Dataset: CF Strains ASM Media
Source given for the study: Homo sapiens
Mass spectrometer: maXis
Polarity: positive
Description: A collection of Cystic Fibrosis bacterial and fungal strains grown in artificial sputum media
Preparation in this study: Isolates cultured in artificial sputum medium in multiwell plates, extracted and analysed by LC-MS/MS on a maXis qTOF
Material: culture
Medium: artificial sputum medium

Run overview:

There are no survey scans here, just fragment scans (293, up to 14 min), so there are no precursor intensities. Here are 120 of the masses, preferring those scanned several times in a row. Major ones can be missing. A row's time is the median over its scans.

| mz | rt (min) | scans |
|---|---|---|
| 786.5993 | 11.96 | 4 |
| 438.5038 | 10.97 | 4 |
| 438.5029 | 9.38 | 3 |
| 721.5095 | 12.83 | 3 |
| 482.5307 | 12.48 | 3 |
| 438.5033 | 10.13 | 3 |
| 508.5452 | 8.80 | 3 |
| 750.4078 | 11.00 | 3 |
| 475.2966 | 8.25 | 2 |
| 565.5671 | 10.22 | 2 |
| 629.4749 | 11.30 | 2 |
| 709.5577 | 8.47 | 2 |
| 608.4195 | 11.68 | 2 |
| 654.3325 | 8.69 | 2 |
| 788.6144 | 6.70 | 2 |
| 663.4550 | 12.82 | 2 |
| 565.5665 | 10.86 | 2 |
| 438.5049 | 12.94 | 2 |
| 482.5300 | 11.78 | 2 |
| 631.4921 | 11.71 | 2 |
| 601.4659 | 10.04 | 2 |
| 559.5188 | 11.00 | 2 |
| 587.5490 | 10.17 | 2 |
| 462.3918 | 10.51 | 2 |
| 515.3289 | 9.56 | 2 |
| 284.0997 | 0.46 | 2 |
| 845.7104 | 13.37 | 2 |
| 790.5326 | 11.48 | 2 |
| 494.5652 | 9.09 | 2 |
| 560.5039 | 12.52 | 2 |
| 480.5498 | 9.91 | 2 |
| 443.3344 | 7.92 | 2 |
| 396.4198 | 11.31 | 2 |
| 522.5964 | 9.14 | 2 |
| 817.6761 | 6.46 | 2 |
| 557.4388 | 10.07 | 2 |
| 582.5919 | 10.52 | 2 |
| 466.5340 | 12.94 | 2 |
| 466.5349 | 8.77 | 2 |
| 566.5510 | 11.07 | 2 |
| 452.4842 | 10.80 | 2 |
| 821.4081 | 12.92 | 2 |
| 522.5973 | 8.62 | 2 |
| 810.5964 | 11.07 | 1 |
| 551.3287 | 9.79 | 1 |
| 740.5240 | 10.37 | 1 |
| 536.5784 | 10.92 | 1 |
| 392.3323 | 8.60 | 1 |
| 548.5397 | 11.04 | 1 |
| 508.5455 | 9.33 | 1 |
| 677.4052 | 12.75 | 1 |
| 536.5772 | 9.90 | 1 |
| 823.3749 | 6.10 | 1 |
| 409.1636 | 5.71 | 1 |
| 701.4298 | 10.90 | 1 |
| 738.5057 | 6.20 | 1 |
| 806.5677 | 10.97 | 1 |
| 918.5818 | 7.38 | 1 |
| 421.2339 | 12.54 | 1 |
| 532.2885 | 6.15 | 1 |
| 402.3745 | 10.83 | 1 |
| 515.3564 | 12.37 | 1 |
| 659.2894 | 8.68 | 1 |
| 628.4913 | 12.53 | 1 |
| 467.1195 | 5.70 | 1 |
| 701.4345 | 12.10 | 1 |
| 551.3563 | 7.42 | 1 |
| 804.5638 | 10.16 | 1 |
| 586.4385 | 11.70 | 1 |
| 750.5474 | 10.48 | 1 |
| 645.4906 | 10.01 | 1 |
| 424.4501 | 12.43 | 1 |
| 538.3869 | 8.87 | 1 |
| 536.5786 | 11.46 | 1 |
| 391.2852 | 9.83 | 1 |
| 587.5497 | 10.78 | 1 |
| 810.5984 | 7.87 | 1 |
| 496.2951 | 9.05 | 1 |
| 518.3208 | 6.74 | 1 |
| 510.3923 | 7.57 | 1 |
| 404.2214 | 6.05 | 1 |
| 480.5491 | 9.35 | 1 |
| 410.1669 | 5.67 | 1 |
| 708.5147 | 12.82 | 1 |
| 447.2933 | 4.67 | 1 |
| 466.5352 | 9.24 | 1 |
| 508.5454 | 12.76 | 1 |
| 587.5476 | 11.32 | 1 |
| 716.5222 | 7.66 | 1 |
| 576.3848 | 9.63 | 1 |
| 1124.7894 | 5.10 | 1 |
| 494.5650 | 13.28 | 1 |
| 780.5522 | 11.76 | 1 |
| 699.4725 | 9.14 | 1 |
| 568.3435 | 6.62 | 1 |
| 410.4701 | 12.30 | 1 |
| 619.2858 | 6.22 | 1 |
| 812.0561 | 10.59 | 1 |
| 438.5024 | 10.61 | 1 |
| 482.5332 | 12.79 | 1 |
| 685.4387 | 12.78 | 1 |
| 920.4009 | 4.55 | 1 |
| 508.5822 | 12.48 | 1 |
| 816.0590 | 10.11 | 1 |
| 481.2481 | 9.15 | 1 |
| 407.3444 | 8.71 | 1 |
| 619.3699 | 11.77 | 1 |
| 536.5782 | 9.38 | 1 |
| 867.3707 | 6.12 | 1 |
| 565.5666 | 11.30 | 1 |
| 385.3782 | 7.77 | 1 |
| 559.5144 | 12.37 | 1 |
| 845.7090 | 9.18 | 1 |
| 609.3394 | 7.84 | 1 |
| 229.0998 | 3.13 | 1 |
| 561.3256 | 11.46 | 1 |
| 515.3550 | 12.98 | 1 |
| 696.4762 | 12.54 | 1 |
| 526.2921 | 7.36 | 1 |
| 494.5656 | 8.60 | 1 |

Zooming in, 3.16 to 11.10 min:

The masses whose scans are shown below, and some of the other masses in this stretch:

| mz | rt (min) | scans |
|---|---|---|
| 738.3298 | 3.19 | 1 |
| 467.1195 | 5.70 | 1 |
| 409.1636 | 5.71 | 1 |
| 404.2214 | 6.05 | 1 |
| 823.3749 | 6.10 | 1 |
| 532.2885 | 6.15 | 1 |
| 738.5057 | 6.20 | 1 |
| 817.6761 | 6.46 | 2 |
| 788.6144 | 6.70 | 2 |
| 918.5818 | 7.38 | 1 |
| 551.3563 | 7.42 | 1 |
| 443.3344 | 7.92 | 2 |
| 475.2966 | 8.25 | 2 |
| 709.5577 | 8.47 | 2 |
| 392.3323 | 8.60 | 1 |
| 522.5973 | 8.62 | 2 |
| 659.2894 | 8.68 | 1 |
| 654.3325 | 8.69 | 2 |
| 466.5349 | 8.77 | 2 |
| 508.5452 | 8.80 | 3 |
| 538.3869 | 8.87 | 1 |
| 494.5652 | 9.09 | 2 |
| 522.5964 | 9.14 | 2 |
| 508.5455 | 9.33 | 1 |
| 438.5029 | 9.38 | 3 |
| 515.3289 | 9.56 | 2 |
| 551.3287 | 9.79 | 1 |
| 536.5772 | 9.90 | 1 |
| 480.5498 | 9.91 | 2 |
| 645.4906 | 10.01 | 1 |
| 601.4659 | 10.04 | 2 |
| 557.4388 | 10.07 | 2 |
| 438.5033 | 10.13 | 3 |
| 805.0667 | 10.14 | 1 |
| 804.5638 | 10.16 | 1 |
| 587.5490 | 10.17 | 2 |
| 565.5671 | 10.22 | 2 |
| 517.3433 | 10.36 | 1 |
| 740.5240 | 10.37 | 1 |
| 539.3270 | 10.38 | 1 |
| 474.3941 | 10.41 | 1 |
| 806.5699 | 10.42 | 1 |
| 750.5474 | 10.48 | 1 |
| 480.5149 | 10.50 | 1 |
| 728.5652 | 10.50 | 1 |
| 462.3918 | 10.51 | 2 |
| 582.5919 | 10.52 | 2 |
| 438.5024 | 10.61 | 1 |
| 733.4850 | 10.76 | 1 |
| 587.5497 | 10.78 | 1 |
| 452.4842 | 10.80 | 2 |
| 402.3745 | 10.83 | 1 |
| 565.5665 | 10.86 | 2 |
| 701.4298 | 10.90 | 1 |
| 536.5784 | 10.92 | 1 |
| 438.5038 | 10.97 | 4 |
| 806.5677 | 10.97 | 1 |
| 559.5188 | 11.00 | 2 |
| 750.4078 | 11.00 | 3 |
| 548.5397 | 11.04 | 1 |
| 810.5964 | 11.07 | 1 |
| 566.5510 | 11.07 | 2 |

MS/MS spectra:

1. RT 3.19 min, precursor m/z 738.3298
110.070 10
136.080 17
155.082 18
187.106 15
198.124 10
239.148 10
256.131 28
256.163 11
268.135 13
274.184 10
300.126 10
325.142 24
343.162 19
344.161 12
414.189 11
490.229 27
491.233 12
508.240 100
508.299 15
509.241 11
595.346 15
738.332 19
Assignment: No annotation.

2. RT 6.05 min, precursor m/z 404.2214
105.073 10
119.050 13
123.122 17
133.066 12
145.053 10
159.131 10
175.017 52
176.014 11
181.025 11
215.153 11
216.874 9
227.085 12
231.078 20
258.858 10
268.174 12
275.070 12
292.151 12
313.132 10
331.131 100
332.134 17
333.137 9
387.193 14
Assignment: Losses from the precursor: NH3 to 387.193. Candidate ion formulas, none certain: C18H34N3O5S+, score 0.54. If right, neutral C18H33N3O5S, [M+H]+. If C18H34N3O5S+: peaks explained: 387.193 C18H31N2O5S+, 331.131 C14H23N2O5S+, 275.070 C10H15N2O5S+, 268.174 C15H26NOS+, 231.078 C9H15N2O3S+, 227.085 C10H15N2O2S+, 215.153 C14H19N2+, 181.025 C7H5N2O4+, 133.066 C9H9O+, 119.050 C8H7O+, 105.073 C5H13S+.

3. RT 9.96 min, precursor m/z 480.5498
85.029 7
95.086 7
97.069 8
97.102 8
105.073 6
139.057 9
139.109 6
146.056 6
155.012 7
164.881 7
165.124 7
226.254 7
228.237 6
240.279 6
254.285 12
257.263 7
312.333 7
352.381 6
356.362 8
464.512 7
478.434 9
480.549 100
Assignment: Best ion formula, uncertain: C33H70N+.

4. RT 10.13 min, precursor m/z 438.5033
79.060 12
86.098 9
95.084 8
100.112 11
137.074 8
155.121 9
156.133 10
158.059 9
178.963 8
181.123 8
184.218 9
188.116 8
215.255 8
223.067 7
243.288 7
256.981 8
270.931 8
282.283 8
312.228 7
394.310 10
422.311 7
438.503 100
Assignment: Best ion formula, uncertain: C30H64N+.

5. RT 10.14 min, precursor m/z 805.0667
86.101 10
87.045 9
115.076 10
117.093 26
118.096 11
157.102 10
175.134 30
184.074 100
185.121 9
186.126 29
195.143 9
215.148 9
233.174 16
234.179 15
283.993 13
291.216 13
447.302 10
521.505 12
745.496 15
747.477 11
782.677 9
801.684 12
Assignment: Fragments with one fitting formula: 157.102 C12H13+, 115.076 C6H11O2+, 87.045 C4H7O2+.

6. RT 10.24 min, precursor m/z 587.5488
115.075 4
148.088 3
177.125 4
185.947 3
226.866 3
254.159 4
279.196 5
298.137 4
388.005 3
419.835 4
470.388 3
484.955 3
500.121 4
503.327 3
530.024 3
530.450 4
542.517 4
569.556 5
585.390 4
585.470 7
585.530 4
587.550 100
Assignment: Best ion formula, uncertain: C36H72N2NaO2+. Another ion of the same compound would help confirm this.

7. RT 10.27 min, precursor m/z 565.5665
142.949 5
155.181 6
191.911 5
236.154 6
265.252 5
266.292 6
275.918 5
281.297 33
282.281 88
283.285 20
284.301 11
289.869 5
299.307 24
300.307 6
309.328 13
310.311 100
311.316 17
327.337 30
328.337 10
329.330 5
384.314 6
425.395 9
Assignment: Likely N-[2-(hexadecanoylamino)ethyl]octadecanamide, CCCCCCCCCCCCCCCCCC(=O)NCCNC(=O)CCCCCCCCCCCCCCC or a close isomer (C36H72N2O2, [M+H]+).
Annotated peaks: m/z 327.337 C20H43N2O+; m/z 310.311 C20H40NO+; m/z 309.328 C20H41N2+; m/z 299.307 C18H39N2O+; m/z 282.281 C18H36NO+; m/z 281.297 C18H37N2+; m/z 265.252 C18H33O+

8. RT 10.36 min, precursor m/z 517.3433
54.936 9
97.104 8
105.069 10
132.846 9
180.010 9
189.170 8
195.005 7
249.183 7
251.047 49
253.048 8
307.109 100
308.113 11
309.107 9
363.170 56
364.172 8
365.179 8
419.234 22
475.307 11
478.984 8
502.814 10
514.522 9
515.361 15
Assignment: C31H50O4P+; most likely C31H49O4P as [M+H]+. No structure assigned. Likely class: Organic phosphoric acids and derivatives. A better scan would help confirm this.
Ranked candidates for C31H49O4P [M+H]+: 0.13 CC(C)OP(=O)(Oc1ccc(C(C)(C)C)cc1C(C)(C)C)Oc1ccc(C(C)(C)C)cc1C(C)(C)C (in silico); 0.06 CCCOP(=O)(Oc1ccc(C(C)(C)C)cc1C(C)(C)C)Oc1ccc(C(C)(C)C)cc1C(C)(C)C (in silico); 0.81 other
Annotated peaks: m/z 419.234 C24H36O4P+; m/z 363.170 C20H28O4P+; m/z 307.109 C16H20O4P+; m/z 105.069 C8H9+

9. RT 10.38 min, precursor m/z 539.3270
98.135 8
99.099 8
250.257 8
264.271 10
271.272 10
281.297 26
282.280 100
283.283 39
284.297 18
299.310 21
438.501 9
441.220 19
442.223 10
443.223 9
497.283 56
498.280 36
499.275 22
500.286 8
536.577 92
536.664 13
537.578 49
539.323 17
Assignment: Comes out with scan 8, and the two masses fit one molecule, C31H49O4P, as [M+H]+ there and [M+Na]+ here. So this ion is probably C31H49NaO4P+.

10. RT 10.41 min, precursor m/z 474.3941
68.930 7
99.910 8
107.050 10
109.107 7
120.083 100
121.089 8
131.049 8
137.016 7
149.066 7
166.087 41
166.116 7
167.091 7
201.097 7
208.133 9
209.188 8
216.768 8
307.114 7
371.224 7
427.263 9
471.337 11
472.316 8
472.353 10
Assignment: C30H52NO3+; most likely C30H51NO3 as [M+H]+. No structure assigned. Some main peaks are unassigned, so the spectrum may be mixed.

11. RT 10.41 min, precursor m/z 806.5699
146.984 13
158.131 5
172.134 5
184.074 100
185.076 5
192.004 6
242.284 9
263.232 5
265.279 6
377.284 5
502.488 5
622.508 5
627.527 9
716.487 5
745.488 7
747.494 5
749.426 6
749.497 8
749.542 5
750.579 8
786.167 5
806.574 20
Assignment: Probably PC 38:6, C46H80NO8P, as [M+H]+.
Annotated peaks: m/z 806.574 precursor; m/z 750.579 C44H81NO6P+; m/z 749.542 C44H78O7P+; m/z 747.494 C43H72O8P+; m/z 242.284 C16H36N+; m/z 192.004 C5H7NO5P+; m/z 184.074 C5H15NO4P+; m/z 172.134 C9H18NO2+; m/z 146.984 C4H4O4P+

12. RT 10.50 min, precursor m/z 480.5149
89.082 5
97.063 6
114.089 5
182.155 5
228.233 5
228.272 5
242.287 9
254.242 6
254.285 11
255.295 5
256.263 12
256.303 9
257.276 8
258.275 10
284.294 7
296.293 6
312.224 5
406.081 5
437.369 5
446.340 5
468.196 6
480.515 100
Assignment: Best ion formula, uncertain: C32H66NO+.

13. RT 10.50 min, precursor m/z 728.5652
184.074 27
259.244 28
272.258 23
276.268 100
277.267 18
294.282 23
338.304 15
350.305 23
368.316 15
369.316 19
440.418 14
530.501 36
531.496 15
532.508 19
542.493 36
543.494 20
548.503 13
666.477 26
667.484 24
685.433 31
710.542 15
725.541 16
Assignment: Best ion formula, uncertain: C41H78NO9+. Likely class: Sphingolipids.
Annotated peaks: m/z 548.503 C35H66NO3+; m/z 543.494 C33H67O5+; m/z 532.508 C35H66NO2+; m/z 369.316 C26H41O+; m/z 368.316 C22H42NO3+; m/z 350.305 C22H40NO2+; m/z 338.304 C21H40NO2+; m/z 276.268 C19H34N+; m/z 272.258 C16H34NO2+; m/z 259.244 C19H31+

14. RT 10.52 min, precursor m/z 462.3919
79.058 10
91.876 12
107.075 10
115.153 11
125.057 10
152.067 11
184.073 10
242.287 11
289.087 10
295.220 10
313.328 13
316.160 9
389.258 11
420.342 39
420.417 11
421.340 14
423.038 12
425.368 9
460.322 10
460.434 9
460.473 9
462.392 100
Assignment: Best ion formula, uncertain: C27H53NNaO3+. Another ion of the same compound would help confirm this.

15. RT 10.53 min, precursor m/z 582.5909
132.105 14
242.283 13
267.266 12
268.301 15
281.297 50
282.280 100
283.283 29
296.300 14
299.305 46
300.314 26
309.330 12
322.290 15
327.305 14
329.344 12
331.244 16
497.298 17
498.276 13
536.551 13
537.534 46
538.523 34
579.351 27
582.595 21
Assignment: Best ion formula, uncertain: C36H76N3O2+. Another ion of the same compound would help confirm this.
Annotated peaks: m/z 582.595 precursor; m/z 537.534 C34H69N2O2+; m/z 536.551 C34H70N3O+; m/z 329.344 C21H45O2+; m/z 299.305 C18H39N2O+; m/z 282.280 C18H36NO+; m/z 281.297 C18H37N2+; m/z 268.301 C18H38N+; m/z 242.283 C16H36N+

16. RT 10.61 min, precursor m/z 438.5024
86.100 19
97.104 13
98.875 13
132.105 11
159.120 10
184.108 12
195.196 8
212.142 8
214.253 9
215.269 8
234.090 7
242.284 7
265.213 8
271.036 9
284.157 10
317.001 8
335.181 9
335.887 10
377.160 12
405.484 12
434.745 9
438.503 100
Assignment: Best ion formula, uncertain: C30H64N+. A better scan would help confirm this. Some main peaks are unassigned, so the spectrum may be mixed.

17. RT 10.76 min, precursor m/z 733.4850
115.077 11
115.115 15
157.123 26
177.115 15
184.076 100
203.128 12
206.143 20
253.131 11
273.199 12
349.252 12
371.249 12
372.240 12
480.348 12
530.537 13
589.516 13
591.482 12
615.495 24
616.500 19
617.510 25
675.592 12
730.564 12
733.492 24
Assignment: Fragments with one fitting formula: 157.123 C9H17O2+.

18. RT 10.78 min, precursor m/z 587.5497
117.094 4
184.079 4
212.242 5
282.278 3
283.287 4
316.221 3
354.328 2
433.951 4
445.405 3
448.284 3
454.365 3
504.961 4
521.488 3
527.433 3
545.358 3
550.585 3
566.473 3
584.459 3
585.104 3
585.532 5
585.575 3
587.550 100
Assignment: Best ion formula, uncertain: C36H72N2NaO2+. Another ion of the same compound would help confirm this.

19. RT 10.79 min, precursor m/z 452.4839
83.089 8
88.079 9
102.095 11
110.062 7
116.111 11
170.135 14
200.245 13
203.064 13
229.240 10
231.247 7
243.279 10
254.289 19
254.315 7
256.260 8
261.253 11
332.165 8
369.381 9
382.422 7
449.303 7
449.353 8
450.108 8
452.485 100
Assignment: Best ion formula, uncertain: C30H62NO+. A better scan would help confirm this.

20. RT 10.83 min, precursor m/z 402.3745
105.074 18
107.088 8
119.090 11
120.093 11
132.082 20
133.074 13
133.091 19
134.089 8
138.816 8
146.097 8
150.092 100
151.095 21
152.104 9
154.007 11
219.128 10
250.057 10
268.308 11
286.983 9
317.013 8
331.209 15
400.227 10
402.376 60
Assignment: Best ion formula, uncertain: C27H48NO+. A better scan would help confirm this.

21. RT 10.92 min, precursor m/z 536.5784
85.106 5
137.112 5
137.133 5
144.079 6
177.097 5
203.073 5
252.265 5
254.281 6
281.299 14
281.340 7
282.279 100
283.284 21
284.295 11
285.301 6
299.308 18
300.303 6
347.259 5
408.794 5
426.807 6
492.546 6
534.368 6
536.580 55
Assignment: Fragments with one fitting formula: 137.133 C10H17+. Candidate ion formulas, none certain: C36H74NO+, score 0.15.

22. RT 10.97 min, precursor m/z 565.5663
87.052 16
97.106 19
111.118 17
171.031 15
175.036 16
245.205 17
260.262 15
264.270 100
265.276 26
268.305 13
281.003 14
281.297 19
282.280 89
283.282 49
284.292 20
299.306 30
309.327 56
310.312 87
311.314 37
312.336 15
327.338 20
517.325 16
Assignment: Tentatively N-[2-(hexadecanoylamino)ethyl]octadecanamide, CCCCCCCCCCCCCCCCCC(=O)NCCNC(=O)CCCCCCCCCCCCCCC or a related isomer (C36H72N2O2, [M+H]+). A better scan would help confirm this.
Annotated peaks: m/z 327.338 C20H43N2O+; m/z 310.312 C20H40NO+; m/z 309.327 C20H41N2+; m/z 299.306 C18H39N2O+; m/z 282.280 C18H36NO+; m/z 281.297 C18H37N2+; m/z 264.270 C18H34N+; m/z 111.118 C8H15+

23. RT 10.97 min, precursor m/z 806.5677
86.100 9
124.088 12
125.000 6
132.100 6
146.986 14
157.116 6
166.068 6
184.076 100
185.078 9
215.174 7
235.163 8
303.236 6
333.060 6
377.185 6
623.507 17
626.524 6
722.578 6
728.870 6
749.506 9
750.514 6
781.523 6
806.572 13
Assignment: C46H81NO8P+; most likely C46H80NO8P as [M+H]+. No structure assigned. Likely class: Glycerophospholipids.
Annotated peaks: m/z 806.572 precursor; m/z 749.506 C43H74O8P+; m/z 626.524 C37H73NO4P+; m/z 623.507 C41H67O4+; m/z 377.185 C21H30O4P+; m/z 184.076 C12H10NO+; m/z 125.000 C2H6O4P+

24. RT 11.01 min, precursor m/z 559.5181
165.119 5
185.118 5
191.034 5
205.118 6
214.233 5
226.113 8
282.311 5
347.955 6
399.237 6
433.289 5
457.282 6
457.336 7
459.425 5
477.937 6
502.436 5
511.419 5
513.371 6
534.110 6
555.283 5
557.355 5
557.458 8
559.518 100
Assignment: Best ion formula, uncertain: C34H68N2NaO2+. Another ion of the same compound would help confirm this.

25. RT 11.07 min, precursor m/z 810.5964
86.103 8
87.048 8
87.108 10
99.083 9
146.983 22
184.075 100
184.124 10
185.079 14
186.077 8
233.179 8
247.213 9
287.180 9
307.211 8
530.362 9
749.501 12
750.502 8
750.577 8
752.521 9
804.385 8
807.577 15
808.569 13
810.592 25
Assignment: Probably PC 38:4, C46H84NO8P, as [M+H]+.
Annotated peaks: m/z 810.592 precursor; m/z 752.521 C42H75NO8P+; m/z 750.577 C44H81NO6P+; m/z 530.362 C28H53NO6P+; m/z 287.180 C22H23+; m/z 146.983 C4H4O4P+

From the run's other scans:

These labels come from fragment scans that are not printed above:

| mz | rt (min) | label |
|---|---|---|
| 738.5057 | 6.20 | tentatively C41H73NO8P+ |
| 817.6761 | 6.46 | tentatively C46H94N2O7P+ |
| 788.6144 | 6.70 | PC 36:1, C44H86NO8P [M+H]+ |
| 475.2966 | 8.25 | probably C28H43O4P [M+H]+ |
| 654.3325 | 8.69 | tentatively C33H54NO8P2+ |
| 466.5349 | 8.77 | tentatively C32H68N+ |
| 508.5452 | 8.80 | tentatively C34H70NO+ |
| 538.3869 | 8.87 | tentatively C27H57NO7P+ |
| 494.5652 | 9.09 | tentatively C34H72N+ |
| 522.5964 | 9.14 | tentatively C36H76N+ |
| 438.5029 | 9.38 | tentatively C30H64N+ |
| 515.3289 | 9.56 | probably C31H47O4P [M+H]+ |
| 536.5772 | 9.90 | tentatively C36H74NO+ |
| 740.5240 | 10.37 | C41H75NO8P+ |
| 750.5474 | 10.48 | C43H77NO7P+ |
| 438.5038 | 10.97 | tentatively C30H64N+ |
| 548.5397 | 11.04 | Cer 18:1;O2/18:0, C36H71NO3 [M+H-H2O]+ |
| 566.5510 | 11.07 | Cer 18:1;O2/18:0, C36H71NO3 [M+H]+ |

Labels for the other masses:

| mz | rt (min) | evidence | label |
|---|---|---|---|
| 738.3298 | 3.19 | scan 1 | not assigned |
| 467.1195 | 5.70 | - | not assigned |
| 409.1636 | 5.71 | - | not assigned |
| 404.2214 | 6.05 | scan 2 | not assigned |
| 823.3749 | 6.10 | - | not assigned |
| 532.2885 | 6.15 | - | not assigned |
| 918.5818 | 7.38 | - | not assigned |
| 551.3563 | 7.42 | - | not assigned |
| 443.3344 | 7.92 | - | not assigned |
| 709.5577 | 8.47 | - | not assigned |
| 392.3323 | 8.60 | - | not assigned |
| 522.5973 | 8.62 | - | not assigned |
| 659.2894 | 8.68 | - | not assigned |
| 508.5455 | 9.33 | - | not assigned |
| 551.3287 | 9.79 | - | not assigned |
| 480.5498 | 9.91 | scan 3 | tentatively C33H70N+ |
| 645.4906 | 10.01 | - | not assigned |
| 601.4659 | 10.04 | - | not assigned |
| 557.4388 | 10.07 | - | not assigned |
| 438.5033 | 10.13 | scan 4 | tentatively C30H64N+ |
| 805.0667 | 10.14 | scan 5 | not assigned |
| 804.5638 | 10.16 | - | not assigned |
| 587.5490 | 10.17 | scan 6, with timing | probably [M+Na]+ of the molecule that gives 565.5671 (likely N-[2-(hexadecanoylamino)ethyl]octadecanamide or an isomer), usually a lab contaminant |
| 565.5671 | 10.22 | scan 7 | likely N-[2-(hexadecanoylamino)ethyl]octadecanamide or an isomer, C36H72N2O2 [M+H]+, usually a lab contaminant |
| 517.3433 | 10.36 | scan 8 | probably C31H49O4P [M+H]+ |
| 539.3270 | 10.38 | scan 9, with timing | probably [M+Na]+ of the molecule that gives 517.3433 (C31H49O4P) |
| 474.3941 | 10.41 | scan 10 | probably C30H51NO3 [M+H]+ (the spectrum may be mixed) |
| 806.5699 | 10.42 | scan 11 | likely PC 38:6, C46H80NO8P [M+H]+ |
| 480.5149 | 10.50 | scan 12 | tentatively C32H66NO+ |
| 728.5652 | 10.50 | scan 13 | tentatively C41H78NO9+ |
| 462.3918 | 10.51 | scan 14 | tentatively C27H53NNaO3+ |
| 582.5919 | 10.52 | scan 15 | tentatively C36H76N3O2+ |
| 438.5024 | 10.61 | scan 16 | tentatively C30H64N+ (the spectrum may be mixed) |
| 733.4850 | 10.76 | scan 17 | not assigned |
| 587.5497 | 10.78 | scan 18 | tentatively C36H72N2NaO2+ |
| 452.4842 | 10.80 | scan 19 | tentatively C30H62NO+ |
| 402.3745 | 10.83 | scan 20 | tentatively C27H48NO+ |
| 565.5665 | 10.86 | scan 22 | tentatively N-[2-(hexadecanoylamino)ethyl]octadecanamide or an isomer, C36H72N2O2 [M+H]+, usually a lab contaminant |
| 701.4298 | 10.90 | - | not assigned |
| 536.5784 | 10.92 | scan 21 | not assigned |
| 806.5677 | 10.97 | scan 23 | probably C46H80NO8P [M+H]+ |
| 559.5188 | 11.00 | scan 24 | tentatively C34H68N2NaO2+ |
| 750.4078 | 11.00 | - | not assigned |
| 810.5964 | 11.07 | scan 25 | likely PC 38:4, C46H84NO8P [M+H]+ |

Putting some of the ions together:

- At 10.22 min, 2 masses probably come from one molecule, likely N-[2-(hexadecanoylamino)ethyl]octadecanamide or an isomer (C36H72N2O2), usually a lab contaminant: 565.5671 [M+H]+ and 587.5490 [M+Na]+.
- At 10.36 min, 2 masses probably come from one molecule, C31H49O4P: 517.3433 [M+H]+ and 539.3270 [M+Na]+.